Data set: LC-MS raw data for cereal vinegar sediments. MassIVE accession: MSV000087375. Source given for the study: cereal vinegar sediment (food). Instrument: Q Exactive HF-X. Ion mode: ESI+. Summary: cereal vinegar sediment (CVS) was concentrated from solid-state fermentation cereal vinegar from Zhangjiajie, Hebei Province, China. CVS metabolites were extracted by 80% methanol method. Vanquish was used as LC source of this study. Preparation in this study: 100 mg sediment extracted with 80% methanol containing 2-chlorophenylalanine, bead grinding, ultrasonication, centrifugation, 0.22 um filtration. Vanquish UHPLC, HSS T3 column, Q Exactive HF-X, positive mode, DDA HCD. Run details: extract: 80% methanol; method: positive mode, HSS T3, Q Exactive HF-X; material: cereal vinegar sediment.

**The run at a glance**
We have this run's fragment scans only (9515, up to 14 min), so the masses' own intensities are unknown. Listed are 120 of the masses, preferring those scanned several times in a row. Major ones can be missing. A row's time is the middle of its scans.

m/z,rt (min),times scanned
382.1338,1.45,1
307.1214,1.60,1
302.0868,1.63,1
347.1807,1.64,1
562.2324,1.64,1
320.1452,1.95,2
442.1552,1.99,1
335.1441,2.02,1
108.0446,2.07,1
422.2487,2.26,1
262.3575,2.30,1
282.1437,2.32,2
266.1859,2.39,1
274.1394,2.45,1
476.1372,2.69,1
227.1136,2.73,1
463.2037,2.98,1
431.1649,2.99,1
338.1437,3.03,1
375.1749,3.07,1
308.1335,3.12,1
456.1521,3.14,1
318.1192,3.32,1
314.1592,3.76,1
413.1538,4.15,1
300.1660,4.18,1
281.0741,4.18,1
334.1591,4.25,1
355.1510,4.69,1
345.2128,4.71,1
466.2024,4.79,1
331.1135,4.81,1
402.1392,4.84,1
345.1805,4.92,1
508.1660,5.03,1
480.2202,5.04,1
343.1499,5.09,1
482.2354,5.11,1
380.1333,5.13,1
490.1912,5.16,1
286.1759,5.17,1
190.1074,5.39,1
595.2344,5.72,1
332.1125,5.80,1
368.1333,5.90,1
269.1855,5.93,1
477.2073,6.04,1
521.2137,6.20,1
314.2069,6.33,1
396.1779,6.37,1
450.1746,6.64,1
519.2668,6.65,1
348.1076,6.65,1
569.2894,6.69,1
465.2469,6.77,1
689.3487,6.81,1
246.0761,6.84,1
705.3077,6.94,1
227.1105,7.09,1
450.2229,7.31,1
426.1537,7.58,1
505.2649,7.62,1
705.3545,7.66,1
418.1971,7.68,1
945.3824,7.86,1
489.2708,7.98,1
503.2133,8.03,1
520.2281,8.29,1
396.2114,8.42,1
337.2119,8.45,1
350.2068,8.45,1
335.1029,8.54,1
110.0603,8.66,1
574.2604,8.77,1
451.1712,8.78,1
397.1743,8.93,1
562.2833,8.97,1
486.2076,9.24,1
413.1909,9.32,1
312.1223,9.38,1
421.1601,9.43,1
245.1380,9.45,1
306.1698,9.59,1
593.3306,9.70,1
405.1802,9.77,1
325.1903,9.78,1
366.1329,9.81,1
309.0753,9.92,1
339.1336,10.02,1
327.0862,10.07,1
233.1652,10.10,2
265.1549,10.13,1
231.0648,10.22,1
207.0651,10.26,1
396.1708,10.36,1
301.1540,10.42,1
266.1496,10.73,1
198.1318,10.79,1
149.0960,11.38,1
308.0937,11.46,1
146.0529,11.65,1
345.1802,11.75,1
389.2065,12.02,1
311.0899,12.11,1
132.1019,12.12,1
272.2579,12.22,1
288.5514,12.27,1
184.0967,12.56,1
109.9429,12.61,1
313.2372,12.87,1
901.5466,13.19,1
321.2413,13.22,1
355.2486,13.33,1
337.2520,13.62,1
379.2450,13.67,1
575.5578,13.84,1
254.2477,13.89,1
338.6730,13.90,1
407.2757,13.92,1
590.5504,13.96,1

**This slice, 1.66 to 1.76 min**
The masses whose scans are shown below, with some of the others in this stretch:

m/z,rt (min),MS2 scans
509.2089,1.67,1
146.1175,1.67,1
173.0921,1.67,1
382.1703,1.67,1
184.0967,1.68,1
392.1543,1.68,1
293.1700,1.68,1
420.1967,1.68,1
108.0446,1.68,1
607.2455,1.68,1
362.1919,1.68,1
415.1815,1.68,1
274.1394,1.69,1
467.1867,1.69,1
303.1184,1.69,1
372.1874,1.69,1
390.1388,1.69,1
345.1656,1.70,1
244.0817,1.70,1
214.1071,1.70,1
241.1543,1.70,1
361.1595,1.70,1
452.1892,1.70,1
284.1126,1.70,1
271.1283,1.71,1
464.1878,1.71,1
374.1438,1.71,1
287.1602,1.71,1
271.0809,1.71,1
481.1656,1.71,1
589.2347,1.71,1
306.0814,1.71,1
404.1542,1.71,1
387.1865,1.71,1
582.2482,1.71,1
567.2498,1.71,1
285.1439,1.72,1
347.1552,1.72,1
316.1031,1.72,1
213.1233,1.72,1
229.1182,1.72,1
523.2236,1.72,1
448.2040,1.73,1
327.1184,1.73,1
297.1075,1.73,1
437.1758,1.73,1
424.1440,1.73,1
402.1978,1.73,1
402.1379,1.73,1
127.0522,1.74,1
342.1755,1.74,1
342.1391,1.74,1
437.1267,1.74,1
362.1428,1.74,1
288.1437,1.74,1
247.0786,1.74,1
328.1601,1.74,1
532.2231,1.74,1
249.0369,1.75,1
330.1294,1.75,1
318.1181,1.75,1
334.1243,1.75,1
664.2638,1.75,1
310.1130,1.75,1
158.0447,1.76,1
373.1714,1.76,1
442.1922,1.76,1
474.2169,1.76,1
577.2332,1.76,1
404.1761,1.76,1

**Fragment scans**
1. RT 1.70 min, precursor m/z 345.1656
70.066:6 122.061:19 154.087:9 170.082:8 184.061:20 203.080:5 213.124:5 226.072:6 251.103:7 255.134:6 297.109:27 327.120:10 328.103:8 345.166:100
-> Tentative composition C15H25N2O7+.
Peaks: 345.166: C15H25N2O7+ precursor; 297.109: C13H17N2O6+; 251.103: C12H15N2O4+; 226.072: C10H12NO5+; 213.124: C10H17N2O3+; 184.061: C8H10NO4+; 170.082: C8H12NO3+; 154.087: C8H12NO2+; 122.061: C7H8NO+; 70.066: C4H8N+

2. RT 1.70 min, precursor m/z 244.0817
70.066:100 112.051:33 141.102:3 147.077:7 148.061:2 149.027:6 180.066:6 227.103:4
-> C10H14NO6+; most likely C10H13NO6 as [M+H]+. No structure assigned. This scan alone may not settle the call.
Peaks: 180.066: C9H10NO3+ (loss of CH2O2 + H2O); 70.066: C4H8N+

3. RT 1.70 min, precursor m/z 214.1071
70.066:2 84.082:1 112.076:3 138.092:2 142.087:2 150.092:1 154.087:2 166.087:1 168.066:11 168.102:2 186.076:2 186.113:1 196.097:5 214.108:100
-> Ion formula C10H16NO4+; adduct and structure open. May be an in-source fragment.
Peaks: 214.108: C10H16NO4+ precursor; 196.097: C10H14NO3+ (loss of H2O); 186.113: C9H16NO3+ (loss of CO); 186.076: C8H12NO4+ (loss of C2H4); 168.102: C9H14NO2+ (loss of CH2O2); 168.066: C8H10NO3+ (loss of C2H6O); 166.087: C9H12NO2+ (loss of CH4O2); 154.087: C8H12NO2+ (loss of C2H4O2); 150.092: C9H12NO+ (loss of CH2O2 + H2O); 142.087: C7H12NO2+ (loss of C3H4O2); 138.092: C8H12NO+ (loss of C2H4O3); 112.076: C6H10NO+; 84.082: C5H10N+; 70.066: C4H8N+

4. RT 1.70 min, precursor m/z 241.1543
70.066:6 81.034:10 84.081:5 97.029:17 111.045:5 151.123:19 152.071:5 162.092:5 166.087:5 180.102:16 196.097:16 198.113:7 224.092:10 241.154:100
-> Tentative composition C12H21N2O3+.
Peaks: 241.154: C12H21N2O3+ precursor; 198.113: C10H16NO3+ (loss of C2H5N); 196.097: C10H14NO3+ (loss of C2H7N); 180.102: C10H14NO2+ (loss of C2H7NO); 166.087: C9H12NO2+ (loss of C3H9NO); 162.092: C10H12NO+; 152.071: C8H10NO2+ (loss of C4H11NO); 151.123: C9H15N2+ (loss of C3H6O3); 111.045: C6H7O2+; 97.029: C5H5O2+; 84.081: C5H10N+; 81.034: C5H5O+; 70.066: C4H8N+

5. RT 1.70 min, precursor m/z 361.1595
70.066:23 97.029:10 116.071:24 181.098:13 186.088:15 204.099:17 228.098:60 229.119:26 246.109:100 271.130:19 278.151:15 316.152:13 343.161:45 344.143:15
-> Mass differences fit C5H8O4 to 229.119, C6H12O6 to 181.098. Fragments with one fitting formula: 116.071 C5H10NO2+, 97.029 C5H5O2+, 70.066 C4H8N+.

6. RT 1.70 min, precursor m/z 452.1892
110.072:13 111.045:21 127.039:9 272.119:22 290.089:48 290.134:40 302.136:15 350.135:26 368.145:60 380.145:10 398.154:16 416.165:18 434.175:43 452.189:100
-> Fragments with one fitting formula: 127.039 C6H7O3+, 111.045 C6H7O2+, 110.072 C5H8N3+.

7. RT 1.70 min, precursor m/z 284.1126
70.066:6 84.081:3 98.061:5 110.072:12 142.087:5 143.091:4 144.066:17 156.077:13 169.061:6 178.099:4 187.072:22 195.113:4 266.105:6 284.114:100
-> Fragments with one fitting formula: 156.077 C6H10N3O2+, 144.066 C6H10NO3+, 142.087 C7H12NO2+, 110.072 C5H8N3+, 98.061 C5H8NO+, 84.081 C5H10N+, 70.066 C4H8N+.

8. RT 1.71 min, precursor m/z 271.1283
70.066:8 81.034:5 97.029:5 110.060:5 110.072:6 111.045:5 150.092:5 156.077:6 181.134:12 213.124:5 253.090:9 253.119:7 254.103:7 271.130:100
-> Tentative composition C12H19N2O5+.
Peaks: 271.130: C12H19N2O5+ precursor; 254.103: C12H16NO5+ (loss of NH3); 253.119: C12H17N2O4+ (loss of H2O); 213.124: C10H17N2O3+ (loss of C2H2O2); 181.134: C10H17N2O+ (loss of C2H2O4); 150.092: C9H12NO+; 111.045: C6H7O2+; 110.060: C6H8NO+; 97.029: C5H5O2+; 81.034: C5H5O+; 70.066: C4H8N+

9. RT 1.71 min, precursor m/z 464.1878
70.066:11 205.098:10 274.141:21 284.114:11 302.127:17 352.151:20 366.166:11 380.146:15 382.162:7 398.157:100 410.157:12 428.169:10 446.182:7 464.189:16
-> Candidate ion formulas, none certain: C18H30N3O11+ 0.63. Top candidate: [M+H]+ of C18H29N3O11. Assuming C18H30N3O11+: peaks explained: 428.169 C18H26N3O9+, 410.157 C18H24N3O8+, 398.157 C17H24N3O8+, 382.162 C17H24N3O7+, 380.146 C17H22N3O7+, 366.166 C17H24N3O6+, 352.151 C16H22N3O6+, 284.114 C13H18NO6+, 274.141 C11H20N3O5+, 205.098 C11H13N2O2+, 70.066 C4H8N+.

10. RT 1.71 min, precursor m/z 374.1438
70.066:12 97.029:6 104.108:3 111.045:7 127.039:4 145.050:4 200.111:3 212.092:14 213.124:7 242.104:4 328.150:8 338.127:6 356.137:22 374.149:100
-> Mass differences fit C5H8O4 to 242.104, C6H10O5 to 212.092. Fragments with one fitting formula: 127.039 C6H7O3+, 111.045 C6H7O2+, 104.108 C5H14NO+, 97.029 C5H5O2+, 70.066 C4H8N+.

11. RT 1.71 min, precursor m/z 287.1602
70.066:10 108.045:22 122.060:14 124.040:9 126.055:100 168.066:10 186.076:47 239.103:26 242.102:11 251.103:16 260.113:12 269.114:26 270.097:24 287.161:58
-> Fragments with one fitting formula: 168.066 C8H10NO3+, 126.055 C6H8NO2+, 124.040 C6H6NO2+, 122.060 C7H8NO+, 108.045 C6H6NO+, 70.066 C4H8N+. Candidate ion formulas, none certain: C13H23N2O5+ 0.37.

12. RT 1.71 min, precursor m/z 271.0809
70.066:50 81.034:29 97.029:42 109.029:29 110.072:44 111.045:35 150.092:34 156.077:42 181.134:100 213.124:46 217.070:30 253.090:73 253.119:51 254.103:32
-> Mass differences fit C6H10O5 to 109.029. Fragments with one fitting formula: 156.077 C6H10N3O2+, 150.092 C9H12NO+, 111.045 C6H7O2+, 110.072 C5H8N3+, 109.029 C6H5O2+, 97.029 C5H5O2+, 81.034 C5H5O+, 70.066 C4H8N+.

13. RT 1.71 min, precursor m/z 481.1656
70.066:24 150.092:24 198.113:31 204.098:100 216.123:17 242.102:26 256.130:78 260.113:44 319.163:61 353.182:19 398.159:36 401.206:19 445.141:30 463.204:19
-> Fragments with one fitting formula: 150.092 C9H12NO+, 70.066 C4H8N+.

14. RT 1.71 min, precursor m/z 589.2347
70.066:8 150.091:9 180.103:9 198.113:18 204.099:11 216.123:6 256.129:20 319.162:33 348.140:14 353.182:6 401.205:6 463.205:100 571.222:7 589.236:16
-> Fragments with one fitting formula: 70.066 C4H8N+. Candidate ion formulas, none certain: C24H37N4O13+ 0.21.

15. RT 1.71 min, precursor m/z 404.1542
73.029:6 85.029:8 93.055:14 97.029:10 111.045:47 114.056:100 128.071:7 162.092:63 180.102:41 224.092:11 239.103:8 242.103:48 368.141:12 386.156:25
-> Mass differences fit C6H10O5 to 242.103, C6H12O6 to 224.092. Candidate ion formulas, none certain: C17H26NO10+ 0.84. Assuming C17H26NO10+: assigned ions: 242.103 C11H16NO5+, 224.092 C11H14NO4+, 180.102 C10H14NO2+, 162.092 C10H12NO+, 111.045 C6H7O2+, 97.029 C5H5O2+, 93.055 C3H9O3+, 85.029 C4H5O2+, 73.029 C3H5O2+.

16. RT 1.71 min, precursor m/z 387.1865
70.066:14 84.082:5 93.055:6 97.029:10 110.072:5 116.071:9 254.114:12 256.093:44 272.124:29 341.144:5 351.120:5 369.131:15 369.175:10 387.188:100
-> Fragments with one fitting formula: 116.071 C5H10NO2+, 110.072 C5H8N3+, 97.029 C5H5O2+, 93.055 C3H9O3+, 84.082 C5H10N+, 70.066 C4H8N+.

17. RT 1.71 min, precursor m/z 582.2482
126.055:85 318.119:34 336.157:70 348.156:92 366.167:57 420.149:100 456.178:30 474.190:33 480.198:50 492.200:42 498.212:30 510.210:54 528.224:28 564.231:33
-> Fragments with one fitting formula: 126.055 C6H8NO2+.

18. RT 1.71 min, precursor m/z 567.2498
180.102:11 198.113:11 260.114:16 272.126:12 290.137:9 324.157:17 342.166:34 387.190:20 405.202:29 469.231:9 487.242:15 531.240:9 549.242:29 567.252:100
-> Mass differences fit H2O to 549.242, C6H12O6 to 387.190. Candidate ion formulas, none certain: C22H39N4O13+ 0.28.

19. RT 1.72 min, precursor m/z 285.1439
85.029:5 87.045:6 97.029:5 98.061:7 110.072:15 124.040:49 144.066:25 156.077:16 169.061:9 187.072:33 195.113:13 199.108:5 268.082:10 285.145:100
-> Formula only (level 4): C13H20N2O5, [M+H]+.
Peaks: 285.145: C13H21N2O5+ precursor; 199.108: C9H15N2O3+ (loss of C4H6O2); 195.113: C10H15N2O2+ (loss of C3H6O3); 187.072: C7H11N2O4+ (loss of C6H10O); 169.061: C7H9N2O3+; 144.066: C6H10NO3+; 124.040: C6H6NO2+; 98.061: C5H8NO+; 97.029: C5H5O2+; 87.045: C4H7O2+; 85.029: C4H5O2+

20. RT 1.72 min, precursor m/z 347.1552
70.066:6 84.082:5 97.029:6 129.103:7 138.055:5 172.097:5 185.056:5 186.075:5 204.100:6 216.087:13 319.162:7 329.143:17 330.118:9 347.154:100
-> Mass differences fit CO to 319.162. Fragments with one fitting formula: 138.055 C7H8NO2+, 129.103 C6H13N2O+, 97.029 C5H5O2+, 84.082 C5H10N+, 70.066 C4H8N+.

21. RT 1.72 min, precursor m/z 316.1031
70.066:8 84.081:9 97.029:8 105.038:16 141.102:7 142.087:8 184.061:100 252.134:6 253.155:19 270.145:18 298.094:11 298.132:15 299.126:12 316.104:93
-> Tentative composition C13H18NO8+. This scan alone may not settle the call.
Peaks: 316.104: C13H18NO8+ precursor; 298.094: C13H16NO7+ (loss of H2O); 184.061: C8H10NO4+; 142.087: C7H12NO2+; 97.029: C5H5O2+; 84.081: C5H10N+; 70.066: C4H8N+

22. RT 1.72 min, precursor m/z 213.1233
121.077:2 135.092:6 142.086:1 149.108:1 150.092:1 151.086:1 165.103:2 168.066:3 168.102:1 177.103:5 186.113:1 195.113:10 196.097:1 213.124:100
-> Ion formula C10H17N2O3+; adduct and structure open.
Peaks: 213.124: C10H17N2O3+ precursor; 196.097: C10H14NO3+ (loss of NH3); 195.113: C10H15N2O2+ (loss of H2O); 186.113: C9H16NO3+ (loss of HCN); 177.103: C10H13N2O+ (loss of 2 H2O); 168.102: C9H14NO2+ (loss of CH3NO); 168.066: C8H10NO3+ (loss of C2H7N); 165.103: C9H13N2O+ (loss of CH4O2); 151.086: C8H11N2O+ (loss of C2H6O2); 150.092: C9H12NO+ (loss of CH5NO2); 149.108: C9H13N2+ (loss of CH2O2 + H2O); 142.086: C7H12NO2+ (loss of C3H5NO); 135.092: C8H11N2+ (loss of C2H6O3); 121.077: C7H9N2+ (loss of C3H8O3)

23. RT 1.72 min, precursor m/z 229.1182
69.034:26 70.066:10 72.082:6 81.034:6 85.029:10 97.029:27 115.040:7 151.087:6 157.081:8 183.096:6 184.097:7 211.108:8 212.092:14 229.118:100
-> Ion formula C10H17N2O4+; adduct and structure open.
Peaks: 229.118: C10H17N2O4+ precursor; 212.092: C10H14NO4+ (loss of NH3); 211.108: C10H15N2O3+ (loss of H2O); 184.097: C9H14NO3+ (loss of CH3NO); 151.087: C8H11N2O+ (loss of C2H6O3); 115.040: C5H7O3+; 97.029: C5H5O2+; 85.029: C4H5O2+; 81.034: C5H5O+; 72.082: C4H10N+; 70.066: C4H8N+; 69.034: C4H5O+

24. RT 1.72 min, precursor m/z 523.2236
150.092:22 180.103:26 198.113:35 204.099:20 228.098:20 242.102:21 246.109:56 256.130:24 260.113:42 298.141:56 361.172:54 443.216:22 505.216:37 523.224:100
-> Mass differences fit H2O to 505.216, C6H10O5 to 361.172. Candidate ion formulas, none certain: C20H35N4O12+ 0.57. Top candidate: [M+H]+ of C20H34N4O12. Assuming C20H35N4O12+: fragment formulas: 505.216 C20H33N4O11+, 361.172 C13H29O11+, 298.141 C13H20N3O5+, 260.113 C11H18NO6+, 256.130 C11H18N3O4+, 246.109 C9H16N3O5+, 228.098 C9H14N3O4+, 204.099 C7H14N3O4+, 198.113 C10H16NO3+, 180.103 C10H14NO2+, 150.092 C9H12NO+.

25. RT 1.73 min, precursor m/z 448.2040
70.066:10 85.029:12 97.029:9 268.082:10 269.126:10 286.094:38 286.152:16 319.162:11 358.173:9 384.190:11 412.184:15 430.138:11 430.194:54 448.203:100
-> Mass differences fit CH2O2 + H2O to 384.190, C5H7NO3 to 319.162, C6H10O5 to 286.152. Fragments with one fitting formula: 97.029 C5H5O2+, 85.029 C4H5O2+, 70.066 C4H8N+.

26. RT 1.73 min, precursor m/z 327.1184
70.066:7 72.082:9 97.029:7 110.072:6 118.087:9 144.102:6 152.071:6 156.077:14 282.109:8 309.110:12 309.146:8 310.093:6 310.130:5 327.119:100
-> Tentative composition C14H19N2O7+. This ion alone may not settle the call.
Peaks: 327.119: C14H19N2O7+ precursor; 310.093: C14H16NO7+ (loss of NH3); 309.110: C14H17N2O6+ (loss of H2O); 152.071: C8H10NO2+; 144.102: C7H14NO2+; 118.087: C5H12NO2+; 97.029: C5H5O2+; 72.082: C4H10N+; 70.066: C4H8N+

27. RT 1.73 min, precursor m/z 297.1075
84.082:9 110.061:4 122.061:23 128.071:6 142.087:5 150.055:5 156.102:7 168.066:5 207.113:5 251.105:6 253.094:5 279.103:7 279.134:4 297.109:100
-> C13H17N2O6+; most likely C13H16N2O6 as [M+H]+. No structure assigned.
Peaks: 297.109: C13H17N2O6+ precursor; 207.113: C11H15N2O2+ (loss of C2H2O4); 168.066: C8H10NO3+; 156.102: C8H14NO2+; 150.055: C8H8NO2+; 142.087: C7H12NO2+; 128.071: C6H10NO2+; 122.061: C7H8NO+; 110.061: C6H8NO+; 84.082: C5H10N+

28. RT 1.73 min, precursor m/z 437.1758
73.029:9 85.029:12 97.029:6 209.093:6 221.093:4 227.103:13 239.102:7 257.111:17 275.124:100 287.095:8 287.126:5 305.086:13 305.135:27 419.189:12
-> Tentative composition C17H29N2O11+.
Peaks: 305.135: C12H21N2O7+; 275.124: C11H19N2O6+; 227.103: C10H15N2O4+; 221.093: C11H13N2O3+; 209.093: C10H13N2O3+; 97.029: C5H5O2+; 85.029: C4H5O2+; 73.029: C3H5O2+

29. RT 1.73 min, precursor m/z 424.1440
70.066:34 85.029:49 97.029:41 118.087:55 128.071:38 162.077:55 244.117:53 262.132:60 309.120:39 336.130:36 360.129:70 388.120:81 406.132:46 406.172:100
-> Fragments with one fitting formula: 162.077 C6H12NO4+, 128.071 C6H10NO2+, 118.087 C5H12NO2+, 85.029 C4H5O2+, 70.066 C4H8N+.

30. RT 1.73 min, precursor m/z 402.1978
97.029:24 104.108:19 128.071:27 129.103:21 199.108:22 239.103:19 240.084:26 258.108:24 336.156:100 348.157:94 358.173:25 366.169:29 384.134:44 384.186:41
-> Tentative composition C16H28N5O7+. This ion alone may not settle the call.
Peaks: 358.173: C14H24N5O6+ (loss of C2H4O); 240.084: C6H14N3O7+; 239.103: C11H15N2O4+; 199.108: C9H15N2O3+; 129.103: C6H13N2O+; 128.071: C6H10NO2+; 104.108: C5H14NO+; 97.029: C5H5O2+

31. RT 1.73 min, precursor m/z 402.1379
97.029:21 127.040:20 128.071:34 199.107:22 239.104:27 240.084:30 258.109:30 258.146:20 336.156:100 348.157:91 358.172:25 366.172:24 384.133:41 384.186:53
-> Fragments with one fitting formula: 128.071 C6H10NO2+, 127.040 C6H7O3+, 97.029 C5H5O2+.

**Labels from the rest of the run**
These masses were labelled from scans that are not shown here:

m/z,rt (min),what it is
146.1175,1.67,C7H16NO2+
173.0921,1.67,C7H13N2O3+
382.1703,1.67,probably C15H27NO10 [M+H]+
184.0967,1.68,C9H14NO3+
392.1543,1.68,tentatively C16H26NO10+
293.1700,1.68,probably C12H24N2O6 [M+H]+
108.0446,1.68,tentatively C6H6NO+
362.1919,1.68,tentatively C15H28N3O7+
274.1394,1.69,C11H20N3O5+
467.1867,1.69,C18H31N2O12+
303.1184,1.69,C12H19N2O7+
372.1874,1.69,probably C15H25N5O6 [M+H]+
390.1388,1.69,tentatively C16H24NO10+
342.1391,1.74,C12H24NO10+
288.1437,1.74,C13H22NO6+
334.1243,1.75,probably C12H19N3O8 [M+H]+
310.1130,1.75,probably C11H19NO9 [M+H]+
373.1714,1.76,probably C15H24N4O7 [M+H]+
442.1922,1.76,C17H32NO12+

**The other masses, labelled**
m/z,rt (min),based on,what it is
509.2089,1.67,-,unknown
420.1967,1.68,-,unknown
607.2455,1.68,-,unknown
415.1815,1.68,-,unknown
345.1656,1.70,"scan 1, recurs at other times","tentatively C15H25N2O7+ (perhaps background, or a peak's tail)"
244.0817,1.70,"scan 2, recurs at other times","probably C10H13NO6 [M+H]+ (perhaps background, or a peak's tail)"
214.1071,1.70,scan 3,C10H16NO4+
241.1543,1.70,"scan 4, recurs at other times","tentatively C12H21N2O3+ (perhaps background, or a peak's tail)"
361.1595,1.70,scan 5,unknown
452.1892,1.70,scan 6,unknown
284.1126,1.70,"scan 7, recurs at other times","unknown (perhaps background, or a peak's tail)"
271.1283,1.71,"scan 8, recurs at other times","tentatively C12H19N2O5+ (perhaps background, or a peak's tail)"
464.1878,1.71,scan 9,unknown
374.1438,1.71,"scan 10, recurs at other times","unknown (perhaps background, or a peak's tail)"
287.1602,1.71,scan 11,unknown
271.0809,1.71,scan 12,unknown
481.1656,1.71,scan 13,unknown
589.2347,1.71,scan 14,unknown
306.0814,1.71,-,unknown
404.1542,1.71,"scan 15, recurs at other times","unknown (perhaps background, or a peak's tail)"
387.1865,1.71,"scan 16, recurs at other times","unknown (perhaps background, or a peak's tail)"
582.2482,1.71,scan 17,unknown
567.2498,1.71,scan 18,unknown
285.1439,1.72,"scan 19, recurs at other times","probably C13H20N2O5 [M+H]+ (perhaps background, or a peak's tail)"
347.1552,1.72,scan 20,unknown
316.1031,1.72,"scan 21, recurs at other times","tentatively C13H18NO8+ (perhaps background, or a peak's tail)"
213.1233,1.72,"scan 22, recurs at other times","C10H17N2O3+ (perhaps background, or a peak's tail)"
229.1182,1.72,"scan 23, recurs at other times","C10H17N2O4+ (perhaps background, or a peak's tail)"
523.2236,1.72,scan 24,unknown
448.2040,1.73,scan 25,unknown
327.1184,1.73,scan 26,tentatively C14H19N2O7+
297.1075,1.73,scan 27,probably C13H16N2O6 [M+H]+
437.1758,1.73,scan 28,tentatively C17H29N2O11+
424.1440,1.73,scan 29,unknown
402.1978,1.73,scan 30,tentatively C16H28N5O7+
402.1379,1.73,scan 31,unknown
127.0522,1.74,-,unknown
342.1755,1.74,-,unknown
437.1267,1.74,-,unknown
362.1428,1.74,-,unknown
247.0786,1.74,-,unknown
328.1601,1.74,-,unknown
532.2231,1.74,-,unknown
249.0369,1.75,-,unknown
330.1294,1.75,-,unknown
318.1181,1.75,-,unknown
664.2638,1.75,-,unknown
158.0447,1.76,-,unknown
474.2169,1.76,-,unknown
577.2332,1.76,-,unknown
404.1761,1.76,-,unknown